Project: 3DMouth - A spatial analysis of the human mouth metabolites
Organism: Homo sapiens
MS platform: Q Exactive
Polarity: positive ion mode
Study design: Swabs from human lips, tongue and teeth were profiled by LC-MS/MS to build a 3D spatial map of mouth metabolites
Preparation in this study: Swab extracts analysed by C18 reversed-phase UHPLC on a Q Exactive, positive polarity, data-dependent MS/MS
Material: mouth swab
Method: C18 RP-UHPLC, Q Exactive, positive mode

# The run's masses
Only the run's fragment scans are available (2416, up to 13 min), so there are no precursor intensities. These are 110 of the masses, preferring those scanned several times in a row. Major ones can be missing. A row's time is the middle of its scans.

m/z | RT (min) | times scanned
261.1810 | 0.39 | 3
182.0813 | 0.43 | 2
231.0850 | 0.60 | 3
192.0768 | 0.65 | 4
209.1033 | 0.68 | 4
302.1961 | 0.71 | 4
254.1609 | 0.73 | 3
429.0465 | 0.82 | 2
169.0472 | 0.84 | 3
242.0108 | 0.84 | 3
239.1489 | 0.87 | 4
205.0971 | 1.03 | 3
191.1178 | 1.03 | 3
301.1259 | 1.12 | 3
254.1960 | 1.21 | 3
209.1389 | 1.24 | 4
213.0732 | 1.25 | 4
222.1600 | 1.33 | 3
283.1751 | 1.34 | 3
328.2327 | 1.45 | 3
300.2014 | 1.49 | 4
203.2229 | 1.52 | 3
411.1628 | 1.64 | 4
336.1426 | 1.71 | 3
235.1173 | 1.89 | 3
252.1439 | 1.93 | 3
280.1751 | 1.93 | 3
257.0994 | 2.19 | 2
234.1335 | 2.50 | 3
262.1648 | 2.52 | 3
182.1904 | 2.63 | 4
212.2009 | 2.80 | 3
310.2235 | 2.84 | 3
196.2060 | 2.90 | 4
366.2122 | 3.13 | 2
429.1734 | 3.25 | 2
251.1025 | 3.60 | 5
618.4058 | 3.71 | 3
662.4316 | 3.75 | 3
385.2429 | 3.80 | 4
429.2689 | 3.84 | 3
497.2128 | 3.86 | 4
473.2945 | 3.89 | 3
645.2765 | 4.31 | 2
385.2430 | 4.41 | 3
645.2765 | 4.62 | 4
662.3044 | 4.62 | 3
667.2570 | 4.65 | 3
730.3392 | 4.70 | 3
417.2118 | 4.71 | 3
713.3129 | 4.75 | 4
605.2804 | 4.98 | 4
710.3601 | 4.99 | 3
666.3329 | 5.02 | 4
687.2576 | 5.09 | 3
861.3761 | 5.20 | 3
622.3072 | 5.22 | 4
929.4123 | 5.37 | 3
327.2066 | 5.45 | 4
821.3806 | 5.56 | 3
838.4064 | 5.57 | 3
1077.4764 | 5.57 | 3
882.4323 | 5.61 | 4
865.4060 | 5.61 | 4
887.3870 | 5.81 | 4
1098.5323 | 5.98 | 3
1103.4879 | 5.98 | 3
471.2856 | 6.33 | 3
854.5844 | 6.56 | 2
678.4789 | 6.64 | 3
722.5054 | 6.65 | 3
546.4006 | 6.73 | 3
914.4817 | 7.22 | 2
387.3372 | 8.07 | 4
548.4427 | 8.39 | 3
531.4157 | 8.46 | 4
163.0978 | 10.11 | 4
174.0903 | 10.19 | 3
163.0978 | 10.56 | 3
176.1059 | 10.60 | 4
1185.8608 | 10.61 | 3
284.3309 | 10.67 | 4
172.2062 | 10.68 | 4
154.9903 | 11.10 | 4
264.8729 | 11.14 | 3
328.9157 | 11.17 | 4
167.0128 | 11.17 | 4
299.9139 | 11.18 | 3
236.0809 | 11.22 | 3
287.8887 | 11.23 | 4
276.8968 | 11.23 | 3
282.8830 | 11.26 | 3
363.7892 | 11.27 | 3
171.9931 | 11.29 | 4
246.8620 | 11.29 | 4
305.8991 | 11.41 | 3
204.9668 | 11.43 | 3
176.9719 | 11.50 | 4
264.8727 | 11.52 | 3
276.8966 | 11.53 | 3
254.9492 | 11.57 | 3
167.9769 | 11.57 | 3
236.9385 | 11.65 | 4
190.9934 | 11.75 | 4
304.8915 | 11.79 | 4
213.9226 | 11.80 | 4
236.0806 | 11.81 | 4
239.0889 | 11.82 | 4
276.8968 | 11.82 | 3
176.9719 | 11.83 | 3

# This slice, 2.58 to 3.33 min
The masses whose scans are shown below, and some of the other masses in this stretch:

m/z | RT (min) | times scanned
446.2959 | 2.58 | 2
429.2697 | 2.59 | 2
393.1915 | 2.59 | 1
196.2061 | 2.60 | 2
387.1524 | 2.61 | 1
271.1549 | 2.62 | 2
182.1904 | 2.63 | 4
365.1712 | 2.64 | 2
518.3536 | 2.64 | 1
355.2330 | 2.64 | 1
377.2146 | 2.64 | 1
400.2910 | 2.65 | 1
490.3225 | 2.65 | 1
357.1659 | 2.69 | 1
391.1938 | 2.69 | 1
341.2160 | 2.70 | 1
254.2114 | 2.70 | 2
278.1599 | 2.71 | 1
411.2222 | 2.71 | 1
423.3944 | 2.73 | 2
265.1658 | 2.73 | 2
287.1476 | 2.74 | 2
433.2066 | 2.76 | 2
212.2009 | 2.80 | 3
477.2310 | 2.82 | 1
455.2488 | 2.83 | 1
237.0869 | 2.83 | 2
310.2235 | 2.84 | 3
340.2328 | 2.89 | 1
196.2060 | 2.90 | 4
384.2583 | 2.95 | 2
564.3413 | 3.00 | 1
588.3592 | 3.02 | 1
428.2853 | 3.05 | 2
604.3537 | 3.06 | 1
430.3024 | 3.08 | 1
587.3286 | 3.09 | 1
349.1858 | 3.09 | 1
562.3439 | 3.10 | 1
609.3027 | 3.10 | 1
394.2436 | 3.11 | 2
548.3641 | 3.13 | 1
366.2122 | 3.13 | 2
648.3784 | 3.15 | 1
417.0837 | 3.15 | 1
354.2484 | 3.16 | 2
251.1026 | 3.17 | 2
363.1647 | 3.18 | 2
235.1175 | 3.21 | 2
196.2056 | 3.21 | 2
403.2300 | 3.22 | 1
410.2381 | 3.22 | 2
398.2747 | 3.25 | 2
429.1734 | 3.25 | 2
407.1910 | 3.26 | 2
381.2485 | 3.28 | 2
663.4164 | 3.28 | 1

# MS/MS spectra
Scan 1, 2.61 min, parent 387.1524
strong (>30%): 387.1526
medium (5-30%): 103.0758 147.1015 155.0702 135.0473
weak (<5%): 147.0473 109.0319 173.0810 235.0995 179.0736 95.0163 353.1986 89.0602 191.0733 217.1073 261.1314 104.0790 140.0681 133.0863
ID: Tentative composition C18H24N2NaO6+. Another ion of the same compound would help confirm this.
Annotated peaks:
- 387.1526 precursor
- 147.1015 C7H15O3+
- 140.0681 C5H11NNaO2+
- 103.0758 C5H11O2+
- 89.0602 C4H9O2+

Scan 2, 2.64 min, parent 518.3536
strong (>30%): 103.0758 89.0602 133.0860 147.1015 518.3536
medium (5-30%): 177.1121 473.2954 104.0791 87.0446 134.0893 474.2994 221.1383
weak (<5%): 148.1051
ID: Precursor loses C2H7N to 473.2954. Fragments with one fitting formula: 89.0602 C4H9O2+, 87.0446 C4H7O2+.

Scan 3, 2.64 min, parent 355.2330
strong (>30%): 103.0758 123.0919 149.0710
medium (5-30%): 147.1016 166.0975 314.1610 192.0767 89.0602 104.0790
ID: [M+H]+ of C16H34O8; best candidate, uncertain: COCCOCCOCCOCCOCCOCCOCCOC.
Annotated peaks:
- 147.1016 C7H15O3+
- 103.0758 C5H11O2+
- 89.0602 C4H9O2+
Structure candidates for C16H34O8 [M+H]+, most likely first:
- COCCOCCOCCOCCOCCOCCOCCOC: 67%
- something else: 33%

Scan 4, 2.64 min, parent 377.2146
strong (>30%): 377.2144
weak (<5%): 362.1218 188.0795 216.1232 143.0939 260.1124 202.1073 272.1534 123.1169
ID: Elutes with scan 3, and the two masses fit one molecule, C16H34O8, as [M+H]+ there and [M+Na]+ here. The ion is then C16H34NaO8+.

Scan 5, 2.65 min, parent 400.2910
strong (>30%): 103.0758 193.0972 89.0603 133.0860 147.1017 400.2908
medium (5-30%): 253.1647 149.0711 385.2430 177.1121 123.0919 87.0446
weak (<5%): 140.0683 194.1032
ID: Fragments with one fitting formula: 89.0603 C4H9O2+, 87.0446 C4H7O2+.

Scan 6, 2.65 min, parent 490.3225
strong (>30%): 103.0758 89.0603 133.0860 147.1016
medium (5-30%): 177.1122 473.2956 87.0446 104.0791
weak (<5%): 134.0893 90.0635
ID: [M+NH4]+ of C21H44O11, probably COCCOCCOCCOCCOCCOCCOCCOCCOCCOCCO.
Annotated peaks:
- 473.2956 C21H45O11+ (loss of NH3)
- 177.1122 C8H17O4+
- 147.1016 C7H15O3+
- 103.0758 C5H11O2+
- 89.0603 C4H9O2+
- 87.0446 C4H7O2+
Structure candidates for C21H44O11 [M+NH4]+, most likely first:
- COCCOCCOCCOCCOCCOCCOCCOCCOCCOCCO: 75%
- something else: 25%

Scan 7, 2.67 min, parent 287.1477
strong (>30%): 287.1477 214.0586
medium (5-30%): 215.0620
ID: Tentative composition C13H20N4NaO2+. Another ion of the same compound would help confirm this.
Annotated peaks:
- 287.1477 precursor
- 214.0586 C9H9N3NaO2+ (loss of C4H11N)

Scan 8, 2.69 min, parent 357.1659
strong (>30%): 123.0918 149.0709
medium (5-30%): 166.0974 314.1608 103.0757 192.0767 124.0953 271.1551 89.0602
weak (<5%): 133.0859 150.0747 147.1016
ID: Tentative composition C17H21N6O3+.
Annotated peaks:
- 314.1608 C16H20N5O2+ (loss of HNCO)
- 271.1551 C15H19N4O+ (loss of C2H2N2O2)
- 192.0767 C9H10N3O2+ (loss of C8H11N3O)
- 166.0974 C8H12N3O+ (loss of C9H9N3O2)
- 149.0709 C8H9N2O+
- 147.1016 C7H15O3+
- 123.0918 C7H11N2+
- 103.0757 C5H11O2+

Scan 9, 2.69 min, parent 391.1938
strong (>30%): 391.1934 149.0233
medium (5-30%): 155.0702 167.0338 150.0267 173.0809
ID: Ion C16H32NaO9+, likely [M+Na]+ of C16H32O9; structure open. Class: Carboxylic acids and derivatives. Another ion of the same compound would help confirm this.
Annotated peaks:
- 391.1934 precursor
- 167.0338 C8H7O4+
- 149.0233 C8H5O3+

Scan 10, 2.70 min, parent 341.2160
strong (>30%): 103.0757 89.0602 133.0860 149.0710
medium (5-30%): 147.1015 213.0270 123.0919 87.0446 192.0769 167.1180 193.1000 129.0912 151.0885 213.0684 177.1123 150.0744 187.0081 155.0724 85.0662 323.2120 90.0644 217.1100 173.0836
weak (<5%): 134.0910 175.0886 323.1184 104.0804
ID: Ion C15H33O8+, likely [M+H]+ of C15H32O8; structure open. Class: Organooxygen compounds.
Annotated peaks:
- 177.1123 C8H17O4+ (loss of C7H16O4)
- 147.1015 C7H15O3+ (loss of C8H18O5)
- 129.0912 C7H13O2+
- 103.0757 C5H11O2+
- 89.0602 C4H9O2+
- 87.0446 C4H7O2+
- 85.0662 C5H9O+
Structure candidates for C15H32O8 [M+H]+, most likely first:
- COCCOCCOCCOCCOCCOCCOCCO: 27%
- something else: 73%

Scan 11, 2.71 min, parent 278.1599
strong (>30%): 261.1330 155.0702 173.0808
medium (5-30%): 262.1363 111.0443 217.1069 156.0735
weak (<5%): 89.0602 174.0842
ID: [M+NH4]+ of C12H20O6; best candidate, uncertain: 1,4,7,10-tetraoxacyclohexadecane-11,16-dione, O=C1CCCCC(=O)OCCOCCOCCO1.
Annotated peaks:
- 261.1330 C12H21O6+ (loss of NH3)
- 217.1069 C10H17O5+ (loss of C2H7NO)
- 111.0443 C6H7O2+
- 89.0602 C4H9O2+ (loss of C8H15NO4)
Structure candidates for C12H20O6 [M+NH4]+, most likely first:
- 1,4,7,10-tetraoxacyclohexadecane-11,16-dione, O=C1CCCCC(=O)OCCOCCOCCO1: 61%
- something else: 39%

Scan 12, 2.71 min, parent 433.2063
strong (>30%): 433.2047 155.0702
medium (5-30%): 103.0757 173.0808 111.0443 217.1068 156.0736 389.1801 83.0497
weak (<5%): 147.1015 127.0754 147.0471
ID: Ion C18H34NaO10+, likely [M+Na]+ of C18H34O10; structure open. Another ion of the same compound would help confirm this.
Annotated peaks:
- 433.2047 precursor
- 147.1015 C7H15O3+
- 127.0754 C7H11O2+
- 111.0443 C6H7O2+
- 103.0757 C5H11O2+
- 83.0497 C5H7O+

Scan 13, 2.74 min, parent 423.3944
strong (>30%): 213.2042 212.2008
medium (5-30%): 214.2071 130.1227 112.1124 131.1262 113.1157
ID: Composition C26H51N2O2+; not identified further.
Annotated peaks:
- 212.2008 C13H26NO+
- 130.1227 C7H16NO+
- 112.1124 C7H14N+

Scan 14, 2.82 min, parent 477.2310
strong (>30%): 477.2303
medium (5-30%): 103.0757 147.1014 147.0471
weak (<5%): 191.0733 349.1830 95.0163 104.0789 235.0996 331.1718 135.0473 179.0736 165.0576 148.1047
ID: Tentatively O=C(O)CCCCC(=O)OCCOCCOCCOCCOCCOCCOCCO or a related isomer (C20H38O11, [M+Na]+). Another ion of the same compound would help confirm this.
Annotated peaks:
- 477.2303 precursor
- 331.1718 C14H28NaO7+ (loss of C6H10O4)
- 235.0996 C13H15O4+
- 147.1014 C7H15O3+
- 103.0757 C5H11O2+

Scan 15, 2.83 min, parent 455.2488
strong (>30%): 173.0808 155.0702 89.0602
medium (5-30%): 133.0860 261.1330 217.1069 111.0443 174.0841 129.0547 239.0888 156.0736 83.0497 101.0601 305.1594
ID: Comes out with scan 14, and together they fit one molecule, C20H38O11, as [M+Na]+ there and [M+H]+ here. The ion is then C20H39O11+.
Annotated peaks:
- 305.1594 C14H25O7+ (loss of C6H14O4)
- 261.1330 C12H21O6+ (loss of C8H18O5)
- 217.1069 C10H17O5+
- 129.0547 C6H9O3+
- 111.0443 C6H7O2+
- 101.0601 C5H9O2+
- 89.0602 C4H9O2+
- 83.0497 C5H7O+
Structure candidates for C20H38O11 [M+H]+, most likely first:
- O=C(O)CCCCC(=O)OCCOCCOCCOCCOCCOCCOCCO: 43%
- something else: 57%

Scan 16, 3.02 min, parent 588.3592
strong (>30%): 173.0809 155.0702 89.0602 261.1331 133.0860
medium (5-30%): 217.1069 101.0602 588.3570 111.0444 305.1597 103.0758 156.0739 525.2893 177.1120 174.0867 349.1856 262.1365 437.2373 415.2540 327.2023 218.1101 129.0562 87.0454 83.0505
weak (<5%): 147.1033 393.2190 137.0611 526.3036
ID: Tentatively CCOCCOCCOCCOCCOCCOCCOCCOCCOCCOC(=O)CCCCC(=O)O or a related isomer (C26H50O13, [M+NH4]+).
Annotated peaks:
- 588.3570 precursor
- 525.2893 C24H45O12+
- 415.2540 C18H39O10+ (loss of C8H15NO3)
- 327.2023 C14H31O8+
- 305.1597 C14H25O7+
- 261.1331 C12H21O6+
- 217.1069 C10H17O5+
- 177.1120 C8H17O4+
- 147.1033 C7H15O3+
- 137.0611 C8H9O2+
- 129.0562 C6H9O3+
- 111.0444 C6H7O2+
- 103.0758 C5H11O2+
- 101.0602 C5H9O2+
- 89.0602 C4H9O2+
- 87.0454 C4H7O2+
- 83.0505 C5H7O+

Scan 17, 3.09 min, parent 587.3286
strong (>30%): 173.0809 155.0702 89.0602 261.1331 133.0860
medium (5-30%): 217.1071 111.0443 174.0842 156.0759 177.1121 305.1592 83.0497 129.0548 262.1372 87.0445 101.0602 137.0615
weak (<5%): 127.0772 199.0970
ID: Composition C26H51O14+; not identified further.
Annotated peaks:
- 305.1592 C14H25O7+
- 261.1331 C12H21O6+
- 217.1071 C10H17O5+
- 199.0970 C10H15O4+
- 177.1121 C8H17O4+
- 137.0615 C8H9O2+
- 129.0548 C6H9O3+
- 127.0772 C7H11O2+
- 111.0443 C6H7O2+
- 101.0602 C5H9O2+
- 89.0602 C4H9O2+
- 87.0445 C4H7O2+
- 83.0497 C5H7O+

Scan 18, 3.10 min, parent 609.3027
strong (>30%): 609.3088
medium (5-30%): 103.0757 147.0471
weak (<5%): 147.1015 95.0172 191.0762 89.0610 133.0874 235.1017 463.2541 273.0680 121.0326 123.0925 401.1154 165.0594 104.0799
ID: Ion C26H50NaO14+, likely [M+Na]+ of C26H50O14; structure open. Another ion of the same compound would help confirm this.
Annotated peaks:
- 609.3088 precursor
- 147.1015 C7H15O3+
- 103.0757 C5H11O2+
- 89.0610 C4H9O2+

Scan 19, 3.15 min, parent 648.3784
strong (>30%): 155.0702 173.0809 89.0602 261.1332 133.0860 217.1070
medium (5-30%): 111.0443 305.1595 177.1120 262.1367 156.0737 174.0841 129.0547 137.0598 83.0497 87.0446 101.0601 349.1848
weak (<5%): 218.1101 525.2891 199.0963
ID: Ion C28H58NO15+, likely [M+NH4]+ of C28H54O15; structure open.
Annotated peaks:
- 349.1848 C16H29O8+
- 305.1595 C14H25O7+
- 261.1332 C12H21O6+
- 217.1070 C10H17O5+
- 199.0963 C10H15O4+
- 177.1120 C8H17O4+
- 137.0598 C8H9O2+
- 129.0547 C6H9O3+
- 111.0443 C6H7O2+
- 101.0601 C5H9O2+
- 89.0602 C4H9O2+
- 87.0446 C4H7O2+
- 83.0497 C5H7O+
Structure candidates for C28H54O15 [M+NH4]+, most likely first:
- O=C(O)CCCCC(=O)OCCOCCOCCOCCOCCOCCOCCOCCOCCOCCOCCO: 43%
- something else: 57%

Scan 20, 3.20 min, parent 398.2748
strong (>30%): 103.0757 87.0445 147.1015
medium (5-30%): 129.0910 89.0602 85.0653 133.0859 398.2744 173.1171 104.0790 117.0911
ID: [M+NH4]+ of C18H36O8; best candidate, uncertain: C=CCOCCOCCOCCOCCOCCOCCOCCOC.
Annotated peaks:
- 398.2744 precursor
- 173.1171 C9H17O3+
- 147.1015 C7H15O3+
- 129.0910 C7H13O2+
- 117.0911 C6H13O2+
- 103.0757 C5H11O2+
- 89.0602 C4H9O2+
- 87.0445 C4H7O2+
- 85.0653 C5H9O+
Structure candidates for C18H36O8 [M+NH4]+, most likely first:
- C=CCOCCOCCOCCOCCOCCOCCOCCOC: 69%
- something else: 31%

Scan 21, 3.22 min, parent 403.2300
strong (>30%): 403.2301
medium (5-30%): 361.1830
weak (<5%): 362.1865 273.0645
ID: Appears at about the same time as scan 20, and together they fit one molecule, C18H36O8, as [M+NH4]+ there and [M+Na]+ here. So this ion is probably C18H36NaO8+.
Annotated peaks:
- 403.2301 precursor
- 361.1830 C15H30NaO8+ (loss of C3H6)

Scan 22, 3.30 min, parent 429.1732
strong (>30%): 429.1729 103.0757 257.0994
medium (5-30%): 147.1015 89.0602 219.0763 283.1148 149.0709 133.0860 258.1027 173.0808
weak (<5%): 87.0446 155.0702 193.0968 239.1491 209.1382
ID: Ion C18H30NaO10+, likely [M+Na]+ of C18H30O10; structure open. A better scan would help confirm this.
Annotated peaks:
- 429.1729 precursor
- 283.1148 C12H20NaO6+ (loss of C6H10O4)
- 257.0994 C10H18NaO6+ (loss of C8H12O4)
- 239.1491 C10H23O6+ (loss of C8H7NaO4)
- 209.1382 C9H21O5+
- 147.1015 C7H15O3+
- 103.0757 C5H11O2+
- 89.0602 C4H9O2+
- 87.0446 C4H7O2+
Structure candidates for C18H30O10 [M+Na]+, most likely first:
- O=C(O)CCCCC(=O)OCCOCCOCCOC(=O)CCCCC(=O)O: 34%
- something else: 66%

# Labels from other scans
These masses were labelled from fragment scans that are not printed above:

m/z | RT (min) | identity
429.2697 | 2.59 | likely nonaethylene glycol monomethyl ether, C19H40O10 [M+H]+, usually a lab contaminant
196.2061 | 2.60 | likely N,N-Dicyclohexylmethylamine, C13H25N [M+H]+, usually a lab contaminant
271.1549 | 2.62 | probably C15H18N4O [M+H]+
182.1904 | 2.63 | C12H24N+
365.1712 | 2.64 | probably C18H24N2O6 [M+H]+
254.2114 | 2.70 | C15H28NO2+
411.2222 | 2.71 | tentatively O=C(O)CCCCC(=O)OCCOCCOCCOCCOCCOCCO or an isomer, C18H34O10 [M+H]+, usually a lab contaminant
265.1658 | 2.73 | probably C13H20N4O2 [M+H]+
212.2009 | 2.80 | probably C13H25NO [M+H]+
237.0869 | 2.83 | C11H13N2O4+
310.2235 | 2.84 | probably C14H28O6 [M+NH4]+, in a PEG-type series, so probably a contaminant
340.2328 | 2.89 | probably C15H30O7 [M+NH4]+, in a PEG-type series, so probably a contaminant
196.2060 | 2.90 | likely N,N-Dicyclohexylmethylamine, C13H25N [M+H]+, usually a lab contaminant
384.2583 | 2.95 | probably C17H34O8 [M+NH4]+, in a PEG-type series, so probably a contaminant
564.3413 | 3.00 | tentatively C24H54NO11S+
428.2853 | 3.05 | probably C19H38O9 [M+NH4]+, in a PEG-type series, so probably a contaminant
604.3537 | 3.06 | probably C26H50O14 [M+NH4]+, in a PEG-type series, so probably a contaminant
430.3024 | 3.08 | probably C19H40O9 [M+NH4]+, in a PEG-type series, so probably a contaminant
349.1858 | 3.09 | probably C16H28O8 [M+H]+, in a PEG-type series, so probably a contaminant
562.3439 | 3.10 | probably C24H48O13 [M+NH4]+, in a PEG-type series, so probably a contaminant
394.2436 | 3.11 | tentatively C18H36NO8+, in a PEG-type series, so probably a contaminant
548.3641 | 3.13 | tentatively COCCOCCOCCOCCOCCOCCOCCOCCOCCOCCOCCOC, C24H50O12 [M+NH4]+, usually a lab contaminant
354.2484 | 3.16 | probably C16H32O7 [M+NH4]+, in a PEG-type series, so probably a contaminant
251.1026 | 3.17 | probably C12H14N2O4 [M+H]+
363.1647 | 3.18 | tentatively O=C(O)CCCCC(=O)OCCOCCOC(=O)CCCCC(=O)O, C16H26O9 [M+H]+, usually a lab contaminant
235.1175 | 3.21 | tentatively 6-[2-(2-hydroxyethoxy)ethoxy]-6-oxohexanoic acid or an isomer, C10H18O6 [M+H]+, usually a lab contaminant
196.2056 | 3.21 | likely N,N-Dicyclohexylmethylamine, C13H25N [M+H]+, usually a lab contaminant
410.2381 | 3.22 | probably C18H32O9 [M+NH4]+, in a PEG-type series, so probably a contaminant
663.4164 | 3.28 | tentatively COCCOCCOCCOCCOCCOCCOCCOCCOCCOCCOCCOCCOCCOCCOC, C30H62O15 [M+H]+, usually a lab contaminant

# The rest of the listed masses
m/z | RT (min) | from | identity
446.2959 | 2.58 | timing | probably [M+NH4]+ of the molecule that gives 429.2697 (likely nonaethylene glycol monomethyl ether), usually a lab contaminant
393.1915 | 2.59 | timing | probably [M+K]+ of the molecule that gives 355.2330 (tentatively COCCOCCOCCOCCOCCOCCOCCOC), usually a lab contaminant
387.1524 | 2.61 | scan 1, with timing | probably [M+Na]+ of the molecule that gives 365.1712 (C18H24N2O6)
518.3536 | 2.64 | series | probably an ethoxylated polymer, in a series with steps of C2H4O
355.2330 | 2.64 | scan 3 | tentatively COCCOCCOCCOCCOCCOCCOCCOC, C16H34O8 [M+H]+, usually a lab contaminant
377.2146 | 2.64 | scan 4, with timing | probably [M+Na]+ of the molecule that gives 355.2330 (tentatively COCCOCCOCCOCCOCCOCCOCCOC), usually a lab contaminant
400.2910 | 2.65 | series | probably an ethoxylated polymer, in a series with steps of C2H4O
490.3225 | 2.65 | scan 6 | likely COCCOCCOCCOCCOCCOCCOCCOCCOCCOCCO, C21H44O11 [M+NH4]+, usually a lab contaminant
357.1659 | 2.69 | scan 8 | tentatively C17H21N6O3+
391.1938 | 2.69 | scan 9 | probably C16H32O9 [M+Na]+
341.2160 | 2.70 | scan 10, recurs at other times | probably C15H32O8 [M+H]+ (perhaps background, or a peak's tail)
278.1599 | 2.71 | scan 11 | tentatively 1,4,7,10-tetraoxacyclohexadecane-11,16-dione, C12H20O6 [M+NH4]+, usually a lab contaminant
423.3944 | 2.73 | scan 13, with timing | probably [2M+H]+ of the molecule that gives 212.2009 (C13H25NO)
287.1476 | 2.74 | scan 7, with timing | probably [M+Na]+ of the molecule that gives 265.1658 (C13H20N4O2)
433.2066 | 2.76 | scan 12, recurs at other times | probably C18H34O10 [M+Na]+ (perhaps background, or a peak's tail)
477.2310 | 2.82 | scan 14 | tentatively O=C(O)CCCCC(=O)OCCOCCOCCOCCOCCOCCOCCO or an isomer, C20H38O11 [M+Na]+, usually a lab contaminant
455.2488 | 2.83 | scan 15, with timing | probably [M+H]+ of the molecule that gives 477.2310 (tentatively O=C(O)CCCCC(=O)OCCOCCOCCOCCOCCOCCOCCO or an isomer), usually a lab contaminant
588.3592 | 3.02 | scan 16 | tentatively CCOCCOCCOCCOCCOCCOCCOCCOCCOCCOC(=O)CCCCC(=O)O or an isomer, C26H50O13 [M+NH4]+, usually a lab contaminant
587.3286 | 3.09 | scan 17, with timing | probably [M+H]+ of the molecule that gives 604.3537 (C26H50O14), in a PEG-type series, so probably a contaminant
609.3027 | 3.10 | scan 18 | probably C26H50O14 [M+Na]+
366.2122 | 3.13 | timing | probably [M+NH4]+ of the molecule that gives 349.1858 (C16H28O8), in a PEG-type series, so probably a contaminant
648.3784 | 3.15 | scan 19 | probably C28H54O15 [M+NH4]+, in a PEG-type series, so probably a contaminant
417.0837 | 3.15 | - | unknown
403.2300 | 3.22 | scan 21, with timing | probably [M+Na]+ of the molecule that gives 398.2747 (tentatively C=CCOCCOCCOCCOCCOCCOCCOCCOC), usually a lab contaminant
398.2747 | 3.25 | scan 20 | tentatively C=CCOCCOCCOCCOCCOCCOCCOCCOC, C18H36O8 [M+NH4]+, usually a lab contaminant
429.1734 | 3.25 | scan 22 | probably C18H30O10 [M+Na]+
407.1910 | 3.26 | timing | probably [M+H]+ of the molecule that gives 429.1734 (C18H30O10)
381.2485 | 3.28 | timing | probably [M+H]+ of the molecule that gives 398.2747 (tentatively C=CCOCCOCCOCCOCCOCCOCCOCCOC), usually a lab contaminant

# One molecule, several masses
- At 2.59 min, 2 masses probably come from one molecule, likely nonaethylene glycol monomethyl ether (C19H40O10), usually a lab contaminant: 429.2697 [M+H]+ and 446.2959 [M+NH4]+.
- At 2.64 min, 2 masses probably come from one molecule, C18H24N2O6: 365.1712 [M+H]+ and 387.1524 [M+Na]+.
- At 2.64 min, 3 masses probably come from one molecule, tentatively COCCOCCOCCOCCOCCOCCOCCOC (C16H34O8), usually a lab contaminant: 355.2330 [M+H]+, 377.2146 [M+Na]+ and 393.1915 [M+K]+.
- At 2.73 min, 2 masses probably come from one molecule, C13H20N4O2: 265.1658 [M+H]+ and 287.1476 [M+Na]+.
- At 2.80 min, 2 masses probably come from one molecule, C13H25NO: 212.2009 [M+H]+ and 423.3944 [2M+H]+.
- At 2.82 min, 2 masses probably come from one molecule, tentatively O=C(O)CCCCC(=O)OCCOCCOCCOCCOCCOCCOCCO or an isomer (C20H38O11), usually a lab contaminant: 477.2310 [M+Na]+ and 455.2488 [M+H]+.
- At 3.06 min, 2 masses probably come from one molecule, C26H50O14, in a PEG-type series, so probably a contaminant: 604.3537 [M+NH4]+ and 587.3286 [M+H]+.
- At 3.09 min, 2 masses probably come from one molecule, C16H28O8, in a PEG-type series, so probably a contaminant: 349.1858 [M+H]+ and 366.2122 [M+NH4]+.
- At 3.25 min, 3 masses probably come from one molecule, tentatively C=CCOCCOCCOCCOCCOCCOCCOCCOC (C18H36O8), usually a lab contaminant: 398.2747 [M+NH4]+, 381.2485 [M+H]+ and 403.2300 [M+Na]+.
- At 3.25 min, 2 masses probably come from one molecule, C18H30O10: 429.1734 [M+Na]+ and 407.1910 [M+H]+.